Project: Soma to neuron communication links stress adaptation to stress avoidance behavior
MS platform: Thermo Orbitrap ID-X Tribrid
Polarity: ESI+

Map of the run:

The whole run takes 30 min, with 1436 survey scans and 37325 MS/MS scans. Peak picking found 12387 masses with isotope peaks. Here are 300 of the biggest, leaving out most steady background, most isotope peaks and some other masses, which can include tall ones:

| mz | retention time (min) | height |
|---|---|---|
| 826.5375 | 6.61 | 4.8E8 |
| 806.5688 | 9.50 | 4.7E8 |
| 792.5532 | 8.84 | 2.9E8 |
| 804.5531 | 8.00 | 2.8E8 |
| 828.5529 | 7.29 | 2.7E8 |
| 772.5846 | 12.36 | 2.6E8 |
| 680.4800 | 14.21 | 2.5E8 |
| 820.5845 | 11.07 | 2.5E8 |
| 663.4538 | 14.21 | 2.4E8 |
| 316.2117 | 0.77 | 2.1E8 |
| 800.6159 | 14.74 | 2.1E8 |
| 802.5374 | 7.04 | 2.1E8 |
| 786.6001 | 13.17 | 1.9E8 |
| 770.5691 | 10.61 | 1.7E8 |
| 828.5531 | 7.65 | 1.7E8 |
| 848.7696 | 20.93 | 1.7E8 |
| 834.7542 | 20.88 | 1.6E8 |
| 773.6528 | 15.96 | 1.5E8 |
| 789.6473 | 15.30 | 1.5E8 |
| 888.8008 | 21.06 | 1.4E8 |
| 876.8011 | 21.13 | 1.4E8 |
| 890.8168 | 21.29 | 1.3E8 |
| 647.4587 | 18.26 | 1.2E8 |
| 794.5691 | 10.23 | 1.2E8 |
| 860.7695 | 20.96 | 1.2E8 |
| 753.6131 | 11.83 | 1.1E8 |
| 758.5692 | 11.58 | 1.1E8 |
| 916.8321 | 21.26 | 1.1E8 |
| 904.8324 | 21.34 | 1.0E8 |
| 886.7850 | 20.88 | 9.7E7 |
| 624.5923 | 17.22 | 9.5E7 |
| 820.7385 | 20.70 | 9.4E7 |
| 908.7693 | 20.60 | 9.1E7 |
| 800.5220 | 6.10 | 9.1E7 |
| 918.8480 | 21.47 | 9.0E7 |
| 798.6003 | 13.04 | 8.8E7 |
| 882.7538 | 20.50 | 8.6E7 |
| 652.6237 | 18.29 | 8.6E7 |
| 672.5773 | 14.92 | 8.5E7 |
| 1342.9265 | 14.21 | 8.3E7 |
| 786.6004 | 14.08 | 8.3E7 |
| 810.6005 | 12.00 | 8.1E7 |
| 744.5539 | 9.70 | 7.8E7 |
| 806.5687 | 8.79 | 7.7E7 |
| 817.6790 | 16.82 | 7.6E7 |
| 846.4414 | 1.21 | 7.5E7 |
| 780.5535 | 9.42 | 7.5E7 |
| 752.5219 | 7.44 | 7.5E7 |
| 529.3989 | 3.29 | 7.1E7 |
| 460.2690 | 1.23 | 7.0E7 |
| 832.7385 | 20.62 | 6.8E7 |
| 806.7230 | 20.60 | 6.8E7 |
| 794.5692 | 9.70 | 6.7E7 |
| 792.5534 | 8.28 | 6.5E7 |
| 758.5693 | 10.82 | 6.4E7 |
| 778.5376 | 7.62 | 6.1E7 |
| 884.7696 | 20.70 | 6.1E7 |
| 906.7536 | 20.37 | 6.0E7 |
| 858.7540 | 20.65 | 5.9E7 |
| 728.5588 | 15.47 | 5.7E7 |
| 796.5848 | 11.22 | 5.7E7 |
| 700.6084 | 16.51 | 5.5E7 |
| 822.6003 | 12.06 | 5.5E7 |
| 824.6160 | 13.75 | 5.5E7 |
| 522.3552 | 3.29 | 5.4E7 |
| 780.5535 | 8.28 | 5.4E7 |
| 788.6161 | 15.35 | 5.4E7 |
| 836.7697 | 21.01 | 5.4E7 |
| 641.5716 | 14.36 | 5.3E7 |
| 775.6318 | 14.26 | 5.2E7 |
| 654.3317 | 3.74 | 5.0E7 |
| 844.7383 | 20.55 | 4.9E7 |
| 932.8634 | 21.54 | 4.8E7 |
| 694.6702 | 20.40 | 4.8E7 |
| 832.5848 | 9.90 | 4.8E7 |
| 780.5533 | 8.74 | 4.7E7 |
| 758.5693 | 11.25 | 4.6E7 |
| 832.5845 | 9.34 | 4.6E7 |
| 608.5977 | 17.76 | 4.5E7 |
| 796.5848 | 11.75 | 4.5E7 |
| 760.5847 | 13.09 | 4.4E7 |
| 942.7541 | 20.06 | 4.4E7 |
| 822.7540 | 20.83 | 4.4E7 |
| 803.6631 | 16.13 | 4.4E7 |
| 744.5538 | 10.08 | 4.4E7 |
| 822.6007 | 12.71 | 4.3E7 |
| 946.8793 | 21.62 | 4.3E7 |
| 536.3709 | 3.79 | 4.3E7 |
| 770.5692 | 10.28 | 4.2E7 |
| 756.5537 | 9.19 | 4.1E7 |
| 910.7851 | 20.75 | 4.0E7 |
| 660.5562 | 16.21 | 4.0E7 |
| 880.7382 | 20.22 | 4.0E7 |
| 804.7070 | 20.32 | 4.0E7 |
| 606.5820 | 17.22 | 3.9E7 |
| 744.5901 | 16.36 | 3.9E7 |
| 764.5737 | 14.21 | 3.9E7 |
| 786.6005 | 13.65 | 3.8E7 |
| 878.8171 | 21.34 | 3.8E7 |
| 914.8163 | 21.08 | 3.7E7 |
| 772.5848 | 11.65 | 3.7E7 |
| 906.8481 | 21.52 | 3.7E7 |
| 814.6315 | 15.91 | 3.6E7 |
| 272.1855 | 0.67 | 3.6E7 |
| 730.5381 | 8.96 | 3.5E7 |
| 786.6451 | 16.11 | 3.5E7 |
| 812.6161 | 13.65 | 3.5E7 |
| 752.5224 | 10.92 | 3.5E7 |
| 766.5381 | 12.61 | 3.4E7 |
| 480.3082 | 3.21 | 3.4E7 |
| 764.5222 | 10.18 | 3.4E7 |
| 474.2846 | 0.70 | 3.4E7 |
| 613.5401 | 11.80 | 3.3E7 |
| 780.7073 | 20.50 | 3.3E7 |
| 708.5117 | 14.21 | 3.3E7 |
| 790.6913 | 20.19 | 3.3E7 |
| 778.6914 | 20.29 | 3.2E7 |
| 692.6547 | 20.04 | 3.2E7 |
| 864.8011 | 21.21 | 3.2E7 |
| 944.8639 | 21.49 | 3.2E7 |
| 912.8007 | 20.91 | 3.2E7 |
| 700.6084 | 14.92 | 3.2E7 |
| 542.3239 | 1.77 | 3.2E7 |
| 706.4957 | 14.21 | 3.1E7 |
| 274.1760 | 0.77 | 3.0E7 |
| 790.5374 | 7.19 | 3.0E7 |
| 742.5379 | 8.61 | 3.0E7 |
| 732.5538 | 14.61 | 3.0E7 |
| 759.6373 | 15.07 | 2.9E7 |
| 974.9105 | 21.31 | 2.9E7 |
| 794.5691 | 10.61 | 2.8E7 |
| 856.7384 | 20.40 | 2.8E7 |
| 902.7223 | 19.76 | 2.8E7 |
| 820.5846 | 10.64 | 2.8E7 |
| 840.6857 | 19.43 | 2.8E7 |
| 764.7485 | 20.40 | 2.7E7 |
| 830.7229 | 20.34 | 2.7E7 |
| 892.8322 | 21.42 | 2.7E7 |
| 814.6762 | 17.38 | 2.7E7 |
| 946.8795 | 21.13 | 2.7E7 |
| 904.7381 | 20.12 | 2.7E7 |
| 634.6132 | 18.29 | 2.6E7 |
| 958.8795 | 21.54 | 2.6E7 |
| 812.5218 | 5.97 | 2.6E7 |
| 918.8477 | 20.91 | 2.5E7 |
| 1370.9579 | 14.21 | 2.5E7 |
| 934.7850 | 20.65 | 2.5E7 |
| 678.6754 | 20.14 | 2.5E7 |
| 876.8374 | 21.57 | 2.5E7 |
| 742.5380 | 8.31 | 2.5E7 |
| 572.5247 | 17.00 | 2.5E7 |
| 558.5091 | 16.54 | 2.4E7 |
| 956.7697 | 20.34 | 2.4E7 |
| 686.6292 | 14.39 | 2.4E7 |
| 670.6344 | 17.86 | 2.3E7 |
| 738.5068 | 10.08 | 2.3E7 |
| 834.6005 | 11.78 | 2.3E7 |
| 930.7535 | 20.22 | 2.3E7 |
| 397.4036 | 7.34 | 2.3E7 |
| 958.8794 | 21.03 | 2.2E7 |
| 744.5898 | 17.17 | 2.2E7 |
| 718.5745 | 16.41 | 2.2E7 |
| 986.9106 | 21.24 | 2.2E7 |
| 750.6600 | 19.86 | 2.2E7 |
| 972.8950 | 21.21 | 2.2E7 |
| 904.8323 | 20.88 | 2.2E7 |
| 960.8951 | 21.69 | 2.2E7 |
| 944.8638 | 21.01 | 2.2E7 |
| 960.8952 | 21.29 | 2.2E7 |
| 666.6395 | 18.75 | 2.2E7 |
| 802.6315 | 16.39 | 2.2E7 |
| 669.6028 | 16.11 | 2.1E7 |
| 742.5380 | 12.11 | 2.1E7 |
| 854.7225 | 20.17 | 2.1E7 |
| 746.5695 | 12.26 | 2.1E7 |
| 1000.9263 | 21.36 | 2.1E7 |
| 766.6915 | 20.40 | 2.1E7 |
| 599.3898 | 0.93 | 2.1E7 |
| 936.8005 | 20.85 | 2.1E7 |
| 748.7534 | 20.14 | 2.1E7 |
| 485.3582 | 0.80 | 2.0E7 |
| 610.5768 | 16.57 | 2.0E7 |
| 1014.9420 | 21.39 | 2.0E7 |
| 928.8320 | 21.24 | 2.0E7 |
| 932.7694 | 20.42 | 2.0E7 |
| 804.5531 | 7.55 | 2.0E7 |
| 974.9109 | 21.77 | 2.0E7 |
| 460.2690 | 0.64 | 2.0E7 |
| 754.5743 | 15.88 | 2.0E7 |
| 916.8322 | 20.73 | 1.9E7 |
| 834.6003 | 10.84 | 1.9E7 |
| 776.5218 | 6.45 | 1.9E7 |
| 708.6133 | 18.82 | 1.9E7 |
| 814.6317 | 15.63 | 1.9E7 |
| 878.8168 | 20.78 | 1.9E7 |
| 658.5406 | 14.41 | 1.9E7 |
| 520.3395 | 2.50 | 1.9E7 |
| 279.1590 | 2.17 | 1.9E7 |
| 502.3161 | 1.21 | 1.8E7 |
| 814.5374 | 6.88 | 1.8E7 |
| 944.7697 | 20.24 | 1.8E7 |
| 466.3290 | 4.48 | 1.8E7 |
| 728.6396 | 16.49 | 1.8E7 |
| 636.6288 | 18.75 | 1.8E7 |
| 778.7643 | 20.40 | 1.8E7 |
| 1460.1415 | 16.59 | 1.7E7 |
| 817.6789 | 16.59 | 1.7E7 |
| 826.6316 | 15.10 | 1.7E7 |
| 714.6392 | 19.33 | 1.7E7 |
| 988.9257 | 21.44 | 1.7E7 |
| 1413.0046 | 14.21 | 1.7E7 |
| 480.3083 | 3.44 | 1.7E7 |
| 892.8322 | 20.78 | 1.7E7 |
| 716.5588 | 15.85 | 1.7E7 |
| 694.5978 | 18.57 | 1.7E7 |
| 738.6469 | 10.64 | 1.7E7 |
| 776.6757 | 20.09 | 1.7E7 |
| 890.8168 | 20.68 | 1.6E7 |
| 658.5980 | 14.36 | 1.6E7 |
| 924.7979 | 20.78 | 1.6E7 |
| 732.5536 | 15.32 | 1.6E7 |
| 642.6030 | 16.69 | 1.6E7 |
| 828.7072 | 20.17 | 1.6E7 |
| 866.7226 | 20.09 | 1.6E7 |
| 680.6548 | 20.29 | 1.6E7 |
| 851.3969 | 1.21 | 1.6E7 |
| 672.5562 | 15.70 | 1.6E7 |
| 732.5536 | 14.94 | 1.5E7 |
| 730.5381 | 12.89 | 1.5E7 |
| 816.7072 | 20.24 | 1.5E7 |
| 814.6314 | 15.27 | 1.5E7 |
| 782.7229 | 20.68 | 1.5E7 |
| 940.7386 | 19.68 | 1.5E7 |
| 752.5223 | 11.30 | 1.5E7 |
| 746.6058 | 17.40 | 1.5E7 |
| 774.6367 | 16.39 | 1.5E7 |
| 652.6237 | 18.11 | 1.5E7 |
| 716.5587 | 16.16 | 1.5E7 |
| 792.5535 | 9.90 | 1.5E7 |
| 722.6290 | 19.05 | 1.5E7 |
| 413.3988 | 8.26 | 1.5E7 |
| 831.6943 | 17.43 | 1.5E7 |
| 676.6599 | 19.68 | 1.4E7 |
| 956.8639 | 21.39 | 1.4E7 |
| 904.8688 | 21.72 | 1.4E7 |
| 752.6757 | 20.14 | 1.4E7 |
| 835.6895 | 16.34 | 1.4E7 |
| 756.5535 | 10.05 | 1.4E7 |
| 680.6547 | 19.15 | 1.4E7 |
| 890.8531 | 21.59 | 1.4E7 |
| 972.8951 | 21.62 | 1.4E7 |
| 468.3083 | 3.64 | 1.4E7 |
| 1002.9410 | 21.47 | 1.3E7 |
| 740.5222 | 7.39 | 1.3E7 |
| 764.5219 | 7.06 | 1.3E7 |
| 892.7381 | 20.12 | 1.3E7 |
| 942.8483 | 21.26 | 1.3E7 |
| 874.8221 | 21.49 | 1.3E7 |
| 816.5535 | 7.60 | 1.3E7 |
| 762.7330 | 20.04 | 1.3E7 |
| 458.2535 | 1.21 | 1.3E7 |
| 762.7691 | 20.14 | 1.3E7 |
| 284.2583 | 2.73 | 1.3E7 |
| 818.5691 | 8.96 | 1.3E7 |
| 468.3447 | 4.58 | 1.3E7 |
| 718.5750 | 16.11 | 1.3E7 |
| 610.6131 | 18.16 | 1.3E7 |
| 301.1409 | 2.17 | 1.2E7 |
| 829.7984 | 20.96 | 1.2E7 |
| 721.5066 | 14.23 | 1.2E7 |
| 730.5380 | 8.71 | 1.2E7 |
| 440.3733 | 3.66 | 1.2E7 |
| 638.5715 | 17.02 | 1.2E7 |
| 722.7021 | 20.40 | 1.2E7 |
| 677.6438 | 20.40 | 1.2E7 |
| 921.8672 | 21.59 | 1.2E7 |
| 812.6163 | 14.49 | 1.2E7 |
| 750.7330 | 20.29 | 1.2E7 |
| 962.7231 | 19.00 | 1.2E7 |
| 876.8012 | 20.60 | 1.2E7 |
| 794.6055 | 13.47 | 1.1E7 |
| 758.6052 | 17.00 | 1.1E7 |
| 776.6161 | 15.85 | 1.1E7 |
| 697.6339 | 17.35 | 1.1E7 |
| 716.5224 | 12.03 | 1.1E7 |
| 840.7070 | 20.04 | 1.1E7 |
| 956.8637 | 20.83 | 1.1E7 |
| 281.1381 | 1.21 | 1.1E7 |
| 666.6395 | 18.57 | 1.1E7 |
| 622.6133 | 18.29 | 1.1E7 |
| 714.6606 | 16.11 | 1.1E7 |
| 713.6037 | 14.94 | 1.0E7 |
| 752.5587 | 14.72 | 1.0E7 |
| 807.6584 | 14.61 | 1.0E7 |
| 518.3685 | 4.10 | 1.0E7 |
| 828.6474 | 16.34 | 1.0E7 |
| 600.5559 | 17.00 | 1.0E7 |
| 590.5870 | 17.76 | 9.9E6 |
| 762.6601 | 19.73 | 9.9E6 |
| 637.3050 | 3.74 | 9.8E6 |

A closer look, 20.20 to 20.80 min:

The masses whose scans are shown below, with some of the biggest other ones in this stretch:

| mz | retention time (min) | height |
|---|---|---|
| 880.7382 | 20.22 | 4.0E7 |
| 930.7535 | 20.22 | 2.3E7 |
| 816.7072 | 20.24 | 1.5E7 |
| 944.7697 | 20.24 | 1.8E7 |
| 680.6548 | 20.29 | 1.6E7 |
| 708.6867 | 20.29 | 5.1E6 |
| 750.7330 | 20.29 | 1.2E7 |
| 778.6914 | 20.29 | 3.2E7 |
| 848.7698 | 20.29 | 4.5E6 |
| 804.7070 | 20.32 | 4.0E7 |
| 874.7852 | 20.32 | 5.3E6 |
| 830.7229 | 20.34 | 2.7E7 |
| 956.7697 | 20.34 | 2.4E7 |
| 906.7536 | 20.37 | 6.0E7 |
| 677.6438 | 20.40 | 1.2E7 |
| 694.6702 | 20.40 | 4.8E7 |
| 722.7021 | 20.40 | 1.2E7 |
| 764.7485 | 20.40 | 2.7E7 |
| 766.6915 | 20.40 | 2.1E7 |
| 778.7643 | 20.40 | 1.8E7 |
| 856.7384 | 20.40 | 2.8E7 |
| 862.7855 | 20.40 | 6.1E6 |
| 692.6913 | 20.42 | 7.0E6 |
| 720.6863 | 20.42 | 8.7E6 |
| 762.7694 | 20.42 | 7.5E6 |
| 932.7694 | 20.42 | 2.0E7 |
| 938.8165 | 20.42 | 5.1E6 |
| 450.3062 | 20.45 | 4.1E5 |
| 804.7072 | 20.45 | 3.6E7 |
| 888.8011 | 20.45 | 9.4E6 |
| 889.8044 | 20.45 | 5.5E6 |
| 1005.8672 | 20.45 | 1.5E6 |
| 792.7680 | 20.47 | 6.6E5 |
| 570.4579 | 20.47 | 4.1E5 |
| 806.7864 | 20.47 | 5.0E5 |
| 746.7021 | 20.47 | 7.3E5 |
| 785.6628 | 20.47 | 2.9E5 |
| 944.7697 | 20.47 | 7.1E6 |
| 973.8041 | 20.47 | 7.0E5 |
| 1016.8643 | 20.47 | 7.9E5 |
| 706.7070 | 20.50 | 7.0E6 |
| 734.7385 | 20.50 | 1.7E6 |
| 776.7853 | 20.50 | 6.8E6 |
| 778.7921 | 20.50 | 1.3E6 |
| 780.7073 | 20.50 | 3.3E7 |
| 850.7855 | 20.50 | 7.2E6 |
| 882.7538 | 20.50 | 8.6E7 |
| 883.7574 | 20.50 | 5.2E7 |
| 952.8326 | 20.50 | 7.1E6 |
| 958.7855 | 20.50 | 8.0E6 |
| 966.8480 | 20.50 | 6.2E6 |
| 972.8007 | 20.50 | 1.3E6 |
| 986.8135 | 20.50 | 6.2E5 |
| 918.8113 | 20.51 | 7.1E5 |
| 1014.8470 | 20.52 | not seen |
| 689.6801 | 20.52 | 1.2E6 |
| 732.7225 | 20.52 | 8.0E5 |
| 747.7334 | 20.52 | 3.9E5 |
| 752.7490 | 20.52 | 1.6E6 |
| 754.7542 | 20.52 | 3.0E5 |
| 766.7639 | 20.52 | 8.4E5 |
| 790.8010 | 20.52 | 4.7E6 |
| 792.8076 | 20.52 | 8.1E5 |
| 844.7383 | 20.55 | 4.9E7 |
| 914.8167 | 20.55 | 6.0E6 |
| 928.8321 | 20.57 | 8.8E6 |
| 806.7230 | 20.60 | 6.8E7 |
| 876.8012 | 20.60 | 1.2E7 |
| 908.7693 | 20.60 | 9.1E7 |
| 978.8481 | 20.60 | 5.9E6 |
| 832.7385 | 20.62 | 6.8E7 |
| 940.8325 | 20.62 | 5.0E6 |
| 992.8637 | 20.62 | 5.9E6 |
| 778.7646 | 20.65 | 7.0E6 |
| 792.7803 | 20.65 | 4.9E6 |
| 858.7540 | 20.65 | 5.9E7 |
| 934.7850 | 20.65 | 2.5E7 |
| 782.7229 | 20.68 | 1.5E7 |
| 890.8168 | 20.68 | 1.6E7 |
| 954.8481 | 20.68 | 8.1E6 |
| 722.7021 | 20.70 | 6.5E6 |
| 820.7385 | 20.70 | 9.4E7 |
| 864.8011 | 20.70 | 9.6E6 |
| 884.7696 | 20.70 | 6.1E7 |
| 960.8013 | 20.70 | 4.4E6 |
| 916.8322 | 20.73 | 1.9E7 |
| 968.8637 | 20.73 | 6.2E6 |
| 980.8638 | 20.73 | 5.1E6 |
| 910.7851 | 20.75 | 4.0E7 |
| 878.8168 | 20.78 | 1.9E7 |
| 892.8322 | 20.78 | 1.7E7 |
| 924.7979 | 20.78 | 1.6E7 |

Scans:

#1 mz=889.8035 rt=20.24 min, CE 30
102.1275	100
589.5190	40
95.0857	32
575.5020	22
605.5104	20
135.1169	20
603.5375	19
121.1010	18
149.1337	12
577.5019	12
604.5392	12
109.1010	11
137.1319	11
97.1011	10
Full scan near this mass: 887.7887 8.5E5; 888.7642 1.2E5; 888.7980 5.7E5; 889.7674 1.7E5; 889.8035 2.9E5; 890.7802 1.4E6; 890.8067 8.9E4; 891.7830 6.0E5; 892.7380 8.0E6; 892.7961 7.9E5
Ion formula probably C56H106NO6+. The selected precursor is its M+1 isotope peak.

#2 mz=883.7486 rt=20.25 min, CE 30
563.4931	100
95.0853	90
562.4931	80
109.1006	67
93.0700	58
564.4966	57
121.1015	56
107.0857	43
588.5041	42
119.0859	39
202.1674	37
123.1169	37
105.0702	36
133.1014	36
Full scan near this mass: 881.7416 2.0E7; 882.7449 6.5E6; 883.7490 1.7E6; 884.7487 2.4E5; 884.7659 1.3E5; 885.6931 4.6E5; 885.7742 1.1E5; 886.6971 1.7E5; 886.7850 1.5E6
Ion formula C55H99N2O6+; adduct and structure open. This ion alone may not settle the call.
Fragment ions:
- 564.4966 C35H66NO4+
- 563.4931 C38H63N2O+
- 562.4931 C36H66O4+•
- 133.1014 C10H13+
- 123.1169 C9H15+
- 121.1015 C9H13+
- 119.0859 C9H11+
- 109.1006 C8H13+
- 107.0857 C8H11+
- 105.0702 C8H9+
- 95.0853 C7H11+
- 93.0700 C7H9+

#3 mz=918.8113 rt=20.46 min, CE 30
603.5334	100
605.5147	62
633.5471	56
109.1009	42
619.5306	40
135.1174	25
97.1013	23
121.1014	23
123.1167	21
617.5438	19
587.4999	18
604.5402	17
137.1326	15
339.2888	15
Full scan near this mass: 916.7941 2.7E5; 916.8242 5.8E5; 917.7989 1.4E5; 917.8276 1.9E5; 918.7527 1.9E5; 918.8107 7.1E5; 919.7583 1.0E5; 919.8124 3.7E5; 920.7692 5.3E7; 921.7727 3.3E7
Ion formula probably C57H108NO7+.
Fragment ions:
- 604.5402 C39H72O4+•
- 603.5334 C39H71O4+
- 339.2888 C21H39O3+
- 137.1326 C10H17+
- 135.1174 C10H15+
- 123.1167 C9H15+
- 121.1014 C9H13+
- 109.1009 C8H13+
- 97.1013 C7H13+

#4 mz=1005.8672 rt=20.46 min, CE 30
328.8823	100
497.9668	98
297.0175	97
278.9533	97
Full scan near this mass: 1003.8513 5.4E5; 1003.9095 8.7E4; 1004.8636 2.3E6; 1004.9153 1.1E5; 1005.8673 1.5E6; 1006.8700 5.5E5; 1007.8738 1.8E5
Ion formula probably C65H114NO6+. The selected precursor is its M+1 isotope peak.

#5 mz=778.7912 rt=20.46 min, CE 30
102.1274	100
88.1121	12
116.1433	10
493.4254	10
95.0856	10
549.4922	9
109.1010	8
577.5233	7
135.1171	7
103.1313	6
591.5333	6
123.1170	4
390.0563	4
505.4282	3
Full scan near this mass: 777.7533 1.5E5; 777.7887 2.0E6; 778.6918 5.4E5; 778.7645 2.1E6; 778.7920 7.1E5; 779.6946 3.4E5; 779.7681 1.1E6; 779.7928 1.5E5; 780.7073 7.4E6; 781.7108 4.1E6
Low-mass fragments fit 116.1433 C7H18N+, 109.1010 C8H13+, 102.1274 C6H16N+, 95.0856 C7H11+, 88.1121 C5H14N+. The spectrum may be mixed.

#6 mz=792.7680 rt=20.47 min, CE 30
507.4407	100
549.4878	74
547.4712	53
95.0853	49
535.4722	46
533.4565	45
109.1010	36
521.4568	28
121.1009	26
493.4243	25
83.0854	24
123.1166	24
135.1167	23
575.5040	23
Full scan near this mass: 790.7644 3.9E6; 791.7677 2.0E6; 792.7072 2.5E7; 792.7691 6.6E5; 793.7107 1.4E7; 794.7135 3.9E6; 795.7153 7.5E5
Low-mass fragments fit 135.1167 C10H15+, 123.1166 C9H15+, 121.1009 C9H13+, 109.1010 C8H13+, 95.0853 C7H11+, 83.0854 C6H11+. The spectrum may be mixed.

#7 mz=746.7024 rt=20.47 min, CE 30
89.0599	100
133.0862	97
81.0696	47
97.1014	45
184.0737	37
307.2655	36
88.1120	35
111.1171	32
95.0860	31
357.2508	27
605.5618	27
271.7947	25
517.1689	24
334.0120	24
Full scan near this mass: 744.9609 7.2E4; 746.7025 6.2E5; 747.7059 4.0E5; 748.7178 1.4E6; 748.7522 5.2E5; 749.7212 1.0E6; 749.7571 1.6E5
Low-mass fragments fit 133.0862 C6H13O3+, 97.1014 C7H13+, 89.0599 C4H9O2+, 88.1120 C5H14N+, 81.0696 C6H9+.

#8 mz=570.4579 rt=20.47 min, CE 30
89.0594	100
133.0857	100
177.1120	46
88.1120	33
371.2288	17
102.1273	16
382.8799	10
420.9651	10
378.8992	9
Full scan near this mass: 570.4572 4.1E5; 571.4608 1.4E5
Ion formula C29H64NO9+; adduct and structure open. Likely class: Organooxygen compounds.
Fragment ions:
- 177.1120 C8H17O4+
- 133.0857 C6H13O3+
- 89.0594 C4H9O2+

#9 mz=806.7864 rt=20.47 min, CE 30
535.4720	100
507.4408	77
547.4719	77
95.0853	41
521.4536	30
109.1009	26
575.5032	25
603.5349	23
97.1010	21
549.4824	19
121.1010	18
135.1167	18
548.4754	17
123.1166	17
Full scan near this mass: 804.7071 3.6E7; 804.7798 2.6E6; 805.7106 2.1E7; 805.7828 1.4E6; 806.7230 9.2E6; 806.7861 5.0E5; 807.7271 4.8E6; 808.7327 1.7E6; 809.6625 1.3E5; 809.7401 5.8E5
Low-mass fragments fit 135.1167 C10H15+, 123.1166 C9H15+, 121.1010 C9H13+, 109.1009 C8H13+, 97.1010 C7H13+, 95.0853 C7H11+. The spectrum may be mixed.

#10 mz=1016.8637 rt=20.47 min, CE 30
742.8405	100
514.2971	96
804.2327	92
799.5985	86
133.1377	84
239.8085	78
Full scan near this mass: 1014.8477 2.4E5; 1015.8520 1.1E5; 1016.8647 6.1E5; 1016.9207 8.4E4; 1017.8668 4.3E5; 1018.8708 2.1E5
Ion formula probably C66H114NO6+. A better scan would help confirm this. Much of the strong signal is not assigned to this ion.

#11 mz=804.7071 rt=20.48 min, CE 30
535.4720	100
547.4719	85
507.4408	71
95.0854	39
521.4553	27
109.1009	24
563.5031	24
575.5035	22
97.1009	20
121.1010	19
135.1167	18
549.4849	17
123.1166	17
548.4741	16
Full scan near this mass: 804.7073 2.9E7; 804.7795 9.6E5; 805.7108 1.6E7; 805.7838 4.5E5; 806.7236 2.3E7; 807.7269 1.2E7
Level 3: TG 47:3 | C50H90O6 | [M+NH4]+. Only the total of carbons and double bonds is known.
Fragment ions:
- 575.5035 C37H67O4+
- 563.5031 C36H67O4+
- 547.4719 C35H63O4+
- 535.4720 C34H63O4+
- 521.4553 C33H61O4+
- 507.4408 C32H59O4+
- 135.1167 C10H15+
- 123.1166 C9H15+
- 121.1010 C9H13+
- 109.1009 C8H13+
- 97.1009 C7H13+
- 95.0854 C7H11+

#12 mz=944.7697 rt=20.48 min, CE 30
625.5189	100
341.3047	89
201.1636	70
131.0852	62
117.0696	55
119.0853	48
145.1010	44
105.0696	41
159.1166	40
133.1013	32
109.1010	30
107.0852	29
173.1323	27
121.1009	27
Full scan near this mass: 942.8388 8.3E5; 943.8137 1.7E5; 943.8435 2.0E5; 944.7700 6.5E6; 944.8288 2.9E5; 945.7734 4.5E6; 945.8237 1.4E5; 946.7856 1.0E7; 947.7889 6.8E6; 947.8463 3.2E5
[M+NH4]+ of TG 58:10, C61H98O6 (rule-based lipid annotation).
Fragment ions:
- 625.5189 C41H69O4+
- 341.3047 C21H41O3+
- 201.1636 C15H21+
- 173.1323 C13H17+
- 159.1166 C12H15+
- 145.1010 C11H13+
- 133.1013 C10H13+
- 131.0852 C10H11+
- 121.1009 C9H13+
- 119.0853 C9H11+
- 117.0696 C9H9+
- 109.1010 C8H13+
- 107.0852 C8H11+
- 105.0696 C8H9+

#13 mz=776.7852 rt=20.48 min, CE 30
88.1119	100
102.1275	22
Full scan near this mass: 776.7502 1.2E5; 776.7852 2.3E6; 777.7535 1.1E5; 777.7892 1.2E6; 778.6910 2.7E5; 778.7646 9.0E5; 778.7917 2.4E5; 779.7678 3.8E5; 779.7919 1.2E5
Ion formula probably C51H102NO3+.
Fragment ions:
- 102.1275 C6H16N+
- 88.1119 C5H14N+

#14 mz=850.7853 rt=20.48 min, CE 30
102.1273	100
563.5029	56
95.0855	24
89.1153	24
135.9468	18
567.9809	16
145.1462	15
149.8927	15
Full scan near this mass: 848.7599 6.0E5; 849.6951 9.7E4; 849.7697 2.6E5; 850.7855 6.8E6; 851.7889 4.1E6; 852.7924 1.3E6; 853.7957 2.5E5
Ion formula probably C53H104NO6+. Likely class: Glycerolipids.
Fragment ions:
- 563.5029 C36H67O4+
- 95.0855 C7H11+

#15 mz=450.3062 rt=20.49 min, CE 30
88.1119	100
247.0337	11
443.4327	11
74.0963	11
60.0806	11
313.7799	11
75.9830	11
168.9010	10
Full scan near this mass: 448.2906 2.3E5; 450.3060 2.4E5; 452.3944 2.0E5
Ion formula probably C22H44NO8+. This ion alone may not settle the call.
Fragment ions:
- 88.1119 C5H14N+
- 74.0963 C4H12N+
- 60.0806 C3H10N+

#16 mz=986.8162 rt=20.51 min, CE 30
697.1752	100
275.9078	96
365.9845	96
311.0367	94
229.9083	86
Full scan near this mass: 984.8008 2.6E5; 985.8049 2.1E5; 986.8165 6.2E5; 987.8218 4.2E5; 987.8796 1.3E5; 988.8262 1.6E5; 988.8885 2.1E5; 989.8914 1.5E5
Ion formula probably C64H108NO6+. A better scan would help confirm this. Much of the strong signal is not assigned to this ion.

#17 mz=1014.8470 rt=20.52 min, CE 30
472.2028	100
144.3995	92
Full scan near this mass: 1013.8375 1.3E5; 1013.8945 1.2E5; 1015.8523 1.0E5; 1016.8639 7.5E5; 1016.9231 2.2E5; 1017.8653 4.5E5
Ion formula probably C59H117NO9P+. This ion alone may not settle the call.

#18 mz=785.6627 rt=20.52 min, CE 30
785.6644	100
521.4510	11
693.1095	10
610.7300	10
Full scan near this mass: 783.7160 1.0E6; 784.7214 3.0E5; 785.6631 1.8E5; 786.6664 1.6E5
Ion formula C48H90NaO6+; adduct and structure open. This ion alone may not settle the call.

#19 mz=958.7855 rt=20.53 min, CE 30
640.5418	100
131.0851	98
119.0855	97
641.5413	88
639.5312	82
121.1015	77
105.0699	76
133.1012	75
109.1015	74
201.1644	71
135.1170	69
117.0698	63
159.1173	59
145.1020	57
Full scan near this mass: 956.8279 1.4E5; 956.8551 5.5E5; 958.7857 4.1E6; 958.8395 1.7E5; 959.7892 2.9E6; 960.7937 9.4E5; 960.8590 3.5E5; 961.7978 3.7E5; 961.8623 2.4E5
Ion formula C62H104NO6+; adduct and structure open. Likely class: Glycerolipids.
Fragment ions:
- 640.5418 C42H72O4+•
- 201.1644 C15H21+
- 159.1173 C12H15+
- 135.1170 C10H15+
- 133.1012 C10H13+
- 131.0851 C10H11+
- 121.1015 C9H13+
- 119.0855 C9H11+
- 117.0698 C9H9+
- 109.1015 C8H13+
- 105.0699 C8H9+

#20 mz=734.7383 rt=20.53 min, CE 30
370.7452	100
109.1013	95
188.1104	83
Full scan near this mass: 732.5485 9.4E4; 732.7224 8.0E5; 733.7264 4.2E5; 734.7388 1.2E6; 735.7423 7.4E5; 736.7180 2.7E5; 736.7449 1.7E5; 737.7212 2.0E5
Ion formula probably C48H96NO3+. This ion alone may not settle the call. Much of the strong signal is not assigned to this ion.

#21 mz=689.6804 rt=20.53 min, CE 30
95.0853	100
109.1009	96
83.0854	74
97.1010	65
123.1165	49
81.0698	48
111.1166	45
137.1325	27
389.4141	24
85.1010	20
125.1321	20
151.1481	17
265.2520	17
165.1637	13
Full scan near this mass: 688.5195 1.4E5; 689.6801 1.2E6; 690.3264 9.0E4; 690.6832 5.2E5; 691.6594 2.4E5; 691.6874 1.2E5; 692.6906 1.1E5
Ion formula probably C46H89O3+.
Fragment ions:
- 389.4141 C28H53+
- 265.2520 C18H33O+
- 165.1637 C12H21+
- 151.1481 C11H19+
- 137.1325 C10H17+
- 125.1321 C9H17+
- 123.1165 C9H15+
- 111.1166 C8H15+
- 109.1009 C8H13+
- 97.1010 C7H13+
- 95.0853 C7H11+
- 85.1010 C6H13+
- 83.0854 C6H11+
- 81.0698 C6H9+

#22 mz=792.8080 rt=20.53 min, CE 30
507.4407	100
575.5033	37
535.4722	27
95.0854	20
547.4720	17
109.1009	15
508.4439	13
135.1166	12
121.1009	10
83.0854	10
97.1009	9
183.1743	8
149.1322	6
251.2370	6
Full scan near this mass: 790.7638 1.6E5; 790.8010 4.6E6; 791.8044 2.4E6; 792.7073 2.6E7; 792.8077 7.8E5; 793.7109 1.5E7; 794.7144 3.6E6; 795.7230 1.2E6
Low-mass fragments fit 149.1322 C11H17+, 135.1166 C10H15+, 121.1009 C9H13+, 109.1009 C8H13+, 97.1009 C7H13+, 95.0854 C7H11+, 83.0854 C6H11+. The spectrum may be mixed.

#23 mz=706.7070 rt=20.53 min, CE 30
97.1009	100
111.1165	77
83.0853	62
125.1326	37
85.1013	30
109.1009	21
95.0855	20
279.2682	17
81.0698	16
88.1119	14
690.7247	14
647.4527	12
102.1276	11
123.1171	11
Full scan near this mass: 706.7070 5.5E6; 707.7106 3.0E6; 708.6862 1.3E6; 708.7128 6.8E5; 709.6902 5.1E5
Ion formula C46H92NO3+; adduct and structure open.
Fragment ions:
- 279.2682 C19H35O+
- 125.1326 C9H17+
- 123.1171 C9H15+
- 111.1165 C8H15+
- 109.1009 C8H13+
- 97.1009 C7H13+
- 95.0855 C7H11+
- 85.1013 C6H13+
- 83.0853 C6H11+
- 81.0698 C6H9+

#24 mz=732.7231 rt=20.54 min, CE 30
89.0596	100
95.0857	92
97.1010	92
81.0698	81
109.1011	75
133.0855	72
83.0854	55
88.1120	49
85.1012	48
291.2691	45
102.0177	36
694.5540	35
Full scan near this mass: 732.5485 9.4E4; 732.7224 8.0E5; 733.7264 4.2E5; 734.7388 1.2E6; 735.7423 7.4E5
Ion formula probably C48H94NO3+. This ion alone may not settle the call.
Fragment ions:
- 109.1011 C8H13+
- 102.0177 C3H4NO3+
- 97.1010 C7H13+
- 95.0857 C7H11+
- 88.1120 C5H14N+
- 85.1012 C6H13+
- 83.0854 C6H11+
- 81.0698 C6H9+

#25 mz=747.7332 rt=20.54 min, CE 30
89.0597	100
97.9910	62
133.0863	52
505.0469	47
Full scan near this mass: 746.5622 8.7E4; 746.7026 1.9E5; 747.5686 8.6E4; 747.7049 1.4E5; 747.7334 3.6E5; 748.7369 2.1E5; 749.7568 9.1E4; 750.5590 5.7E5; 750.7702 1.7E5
Ion formula probably C48H95N2O3+. This ion alone may not settle the call.

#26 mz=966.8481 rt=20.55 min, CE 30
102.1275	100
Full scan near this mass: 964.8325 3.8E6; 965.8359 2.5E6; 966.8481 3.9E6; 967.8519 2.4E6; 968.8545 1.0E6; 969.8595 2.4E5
Ion formula probably C62H112NO6+.

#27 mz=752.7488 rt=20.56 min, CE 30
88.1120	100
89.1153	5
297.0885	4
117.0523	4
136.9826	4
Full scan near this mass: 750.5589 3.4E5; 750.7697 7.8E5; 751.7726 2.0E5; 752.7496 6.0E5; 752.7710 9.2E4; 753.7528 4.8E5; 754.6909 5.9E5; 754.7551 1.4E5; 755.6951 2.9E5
Ion formula probably C48H98NO4+. A better scan would help confirm this.

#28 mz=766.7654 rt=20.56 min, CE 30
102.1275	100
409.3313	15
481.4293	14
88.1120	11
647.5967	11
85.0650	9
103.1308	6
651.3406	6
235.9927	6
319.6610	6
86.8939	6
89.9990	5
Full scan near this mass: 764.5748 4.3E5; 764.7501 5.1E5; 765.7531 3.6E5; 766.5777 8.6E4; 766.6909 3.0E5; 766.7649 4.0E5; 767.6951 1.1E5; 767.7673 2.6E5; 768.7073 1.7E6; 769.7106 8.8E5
Low-mass fragments fit 102.1275 C6H16N+, 88.1120 C5H14N+, 85.0650 C5H9O+.

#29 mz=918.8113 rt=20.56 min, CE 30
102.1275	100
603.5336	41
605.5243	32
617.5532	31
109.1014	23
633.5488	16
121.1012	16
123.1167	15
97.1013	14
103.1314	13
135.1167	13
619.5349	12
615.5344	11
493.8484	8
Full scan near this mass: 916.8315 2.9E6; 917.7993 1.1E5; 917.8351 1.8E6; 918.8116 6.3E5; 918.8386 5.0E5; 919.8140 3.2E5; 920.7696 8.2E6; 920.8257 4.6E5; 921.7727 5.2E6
Ion formula C57H108NO7+; adduct and structure open. Likely class: Glycerolipids.
Fragment ions:
- 615.5344 C40H71O4+
- 603.5336 C39H71O4+
- 135.1167 C10H15+
- 123.1167 C9H15+
- 121.1012 C9H13+
- 109.1014 C8H13+
- 97.1013 C7H13+

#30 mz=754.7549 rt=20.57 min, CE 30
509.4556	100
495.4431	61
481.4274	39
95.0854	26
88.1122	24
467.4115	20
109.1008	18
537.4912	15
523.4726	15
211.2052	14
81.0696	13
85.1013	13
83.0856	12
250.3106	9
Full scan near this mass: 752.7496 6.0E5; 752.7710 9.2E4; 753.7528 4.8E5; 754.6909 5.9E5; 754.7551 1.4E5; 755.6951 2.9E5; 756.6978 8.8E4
Ion formula probably C48H98NO4+. The selected precursor is its M+2 isotope peak. The spectrum may be mixed.

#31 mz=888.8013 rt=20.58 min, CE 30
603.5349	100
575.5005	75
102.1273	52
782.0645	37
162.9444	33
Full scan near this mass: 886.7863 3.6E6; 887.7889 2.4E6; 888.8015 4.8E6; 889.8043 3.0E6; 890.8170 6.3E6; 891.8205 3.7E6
Ion formula C56H106NO6+; adduct and structure open. Likely class: Glycerolipids.
Fragment ions:
- 603.5349 C39H71O4+

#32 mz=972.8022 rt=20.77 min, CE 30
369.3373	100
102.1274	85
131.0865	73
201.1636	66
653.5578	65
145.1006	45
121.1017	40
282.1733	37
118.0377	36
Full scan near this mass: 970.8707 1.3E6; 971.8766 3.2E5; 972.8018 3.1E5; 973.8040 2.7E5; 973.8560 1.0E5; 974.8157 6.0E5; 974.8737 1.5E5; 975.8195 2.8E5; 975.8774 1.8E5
Ion formula probably C63H106NO6+. Likely class: Glycerolipids.
Fragment ions:
- 369.3373 C26H43N+•
- 201.1636 C15H21+
- 145.1006 C11H13+
- 121.1017 C9H13+

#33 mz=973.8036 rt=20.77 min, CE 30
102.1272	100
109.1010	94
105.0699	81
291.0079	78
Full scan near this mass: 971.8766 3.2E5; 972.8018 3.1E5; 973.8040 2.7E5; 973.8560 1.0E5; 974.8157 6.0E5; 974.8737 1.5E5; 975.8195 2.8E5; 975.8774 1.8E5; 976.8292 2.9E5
Ion formula probably C63H106NO6+. Likely class: Glycerolipids. The selected precursor is its M+1 isotope peak.

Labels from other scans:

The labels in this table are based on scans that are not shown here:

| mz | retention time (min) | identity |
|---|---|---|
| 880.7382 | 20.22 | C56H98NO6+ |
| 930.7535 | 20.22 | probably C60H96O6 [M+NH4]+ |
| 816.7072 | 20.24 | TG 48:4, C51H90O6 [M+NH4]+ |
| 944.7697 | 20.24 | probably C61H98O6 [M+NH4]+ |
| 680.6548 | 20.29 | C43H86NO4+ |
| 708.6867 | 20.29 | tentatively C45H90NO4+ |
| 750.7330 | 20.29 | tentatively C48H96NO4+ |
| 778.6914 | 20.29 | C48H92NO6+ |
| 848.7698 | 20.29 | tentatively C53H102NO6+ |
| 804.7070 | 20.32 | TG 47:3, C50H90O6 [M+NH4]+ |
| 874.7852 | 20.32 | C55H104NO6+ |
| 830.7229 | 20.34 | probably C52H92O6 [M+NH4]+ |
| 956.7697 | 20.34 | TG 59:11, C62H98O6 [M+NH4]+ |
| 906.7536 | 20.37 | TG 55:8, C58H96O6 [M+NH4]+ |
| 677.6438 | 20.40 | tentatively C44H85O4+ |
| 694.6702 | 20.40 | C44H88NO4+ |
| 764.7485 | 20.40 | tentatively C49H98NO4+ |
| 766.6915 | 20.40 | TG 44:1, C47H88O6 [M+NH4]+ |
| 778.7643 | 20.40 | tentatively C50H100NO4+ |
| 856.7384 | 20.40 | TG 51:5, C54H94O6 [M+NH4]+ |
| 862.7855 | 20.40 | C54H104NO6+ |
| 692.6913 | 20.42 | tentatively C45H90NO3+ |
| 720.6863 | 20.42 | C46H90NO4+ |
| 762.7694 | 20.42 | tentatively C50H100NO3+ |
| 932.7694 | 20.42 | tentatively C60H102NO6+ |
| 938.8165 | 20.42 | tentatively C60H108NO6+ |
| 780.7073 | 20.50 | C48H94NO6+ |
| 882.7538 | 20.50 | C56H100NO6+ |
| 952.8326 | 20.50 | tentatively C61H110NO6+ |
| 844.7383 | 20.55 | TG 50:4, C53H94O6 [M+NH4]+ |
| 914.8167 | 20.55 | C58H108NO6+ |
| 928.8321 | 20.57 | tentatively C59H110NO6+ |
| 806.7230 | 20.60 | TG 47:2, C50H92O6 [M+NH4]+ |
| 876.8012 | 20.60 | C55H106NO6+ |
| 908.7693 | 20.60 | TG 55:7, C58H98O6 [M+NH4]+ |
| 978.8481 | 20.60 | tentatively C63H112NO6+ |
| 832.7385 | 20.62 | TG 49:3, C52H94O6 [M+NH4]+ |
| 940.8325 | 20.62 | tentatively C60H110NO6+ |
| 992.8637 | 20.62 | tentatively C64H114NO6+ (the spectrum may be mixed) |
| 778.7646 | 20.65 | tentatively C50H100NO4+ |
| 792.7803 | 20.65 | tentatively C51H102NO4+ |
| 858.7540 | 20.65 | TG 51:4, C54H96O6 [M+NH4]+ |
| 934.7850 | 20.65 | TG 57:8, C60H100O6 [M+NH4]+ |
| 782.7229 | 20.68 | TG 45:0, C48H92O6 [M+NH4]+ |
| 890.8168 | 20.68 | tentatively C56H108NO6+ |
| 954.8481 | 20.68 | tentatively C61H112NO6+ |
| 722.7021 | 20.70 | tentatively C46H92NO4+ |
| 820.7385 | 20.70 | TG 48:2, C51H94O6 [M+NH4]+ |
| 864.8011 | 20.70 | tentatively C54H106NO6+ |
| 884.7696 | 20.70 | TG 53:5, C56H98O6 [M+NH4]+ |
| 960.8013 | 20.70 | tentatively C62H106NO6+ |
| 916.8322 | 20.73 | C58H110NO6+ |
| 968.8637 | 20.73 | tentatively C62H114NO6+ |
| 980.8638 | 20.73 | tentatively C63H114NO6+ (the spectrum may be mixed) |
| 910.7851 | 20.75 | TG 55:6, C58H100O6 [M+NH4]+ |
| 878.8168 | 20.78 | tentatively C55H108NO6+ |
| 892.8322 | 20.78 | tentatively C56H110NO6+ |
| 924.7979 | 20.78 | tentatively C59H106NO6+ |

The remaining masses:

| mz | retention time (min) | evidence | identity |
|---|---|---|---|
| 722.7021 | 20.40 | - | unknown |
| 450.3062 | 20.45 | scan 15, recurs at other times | tentatively C22H44NO8+ (perhaps background, or a peak's tail) |
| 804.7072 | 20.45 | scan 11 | TG 47:3, C50H90O6 [M+NH4]+ |
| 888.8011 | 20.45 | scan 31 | C56H106NO6+ |
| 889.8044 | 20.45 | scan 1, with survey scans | probably an isotope peak of 888.8011 |
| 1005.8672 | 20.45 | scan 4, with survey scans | probably an isotope peak of 1004.8636 |
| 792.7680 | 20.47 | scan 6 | unknown |
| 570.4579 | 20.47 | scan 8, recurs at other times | C29H64NO9+ (perhaps background, or a peak's tail) |
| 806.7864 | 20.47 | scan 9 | unknown |
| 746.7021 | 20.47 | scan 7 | unknown |
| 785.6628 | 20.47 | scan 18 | probably C48H90NaO6+ |
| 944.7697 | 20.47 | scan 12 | TG 58:10, C61H98O6 [M+NH4]+ |
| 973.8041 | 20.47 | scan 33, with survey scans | probably an isotope peak of 972.8007 |
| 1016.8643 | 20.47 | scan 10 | tentatively C66H114NO6+ (the spectrum may be mixed) |
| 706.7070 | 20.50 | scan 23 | C46H92NO3+ |
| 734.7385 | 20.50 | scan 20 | tentatively C48H96NO3+ (the spectrum may be mixed) |
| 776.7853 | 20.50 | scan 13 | tentatively C51H102NO3+ |
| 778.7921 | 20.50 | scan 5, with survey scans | probably an isotope peak of 776.7853 |
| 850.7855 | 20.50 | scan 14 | tentatively C53H104NO6+ |
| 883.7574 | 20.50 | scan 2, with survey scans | probably an isotope peak of 882.7538, and not the ion that its scan alone suggests |
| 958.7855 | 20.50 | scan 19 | C62H104NO6+ |
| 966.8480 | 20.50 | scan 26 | tentatively C62H112NO6+ |
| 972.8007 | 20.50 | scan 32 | tentatively C63H106NO6+ |
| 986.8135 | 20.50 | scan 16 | tentatively C64H108NO6+ (the spectrum may be mixed) |
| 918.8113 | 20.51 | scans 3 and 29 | tentatively C57H108NO7+ |
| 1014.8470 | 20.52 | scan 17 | tentatively C59H117NO9P+ (not in the survey scan, so doubtful) |
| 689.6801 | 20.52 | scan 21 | tentatively C46H89O3+ |
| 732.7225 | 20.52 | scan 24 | tentatively C48H94NO3+ |
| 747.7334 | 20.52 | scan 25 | tentatively C48H95N2O3+ |
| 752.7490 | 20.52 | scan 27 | tentatively C48H98NO4+ |
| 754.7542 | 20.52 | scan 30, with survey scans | probably an isotope peak of 752.7490 |
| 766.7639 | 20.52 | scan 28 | unknown |
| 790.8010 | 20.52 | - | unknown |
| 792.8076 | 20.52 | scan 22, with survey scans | probably an isotope peak of 790.8010 |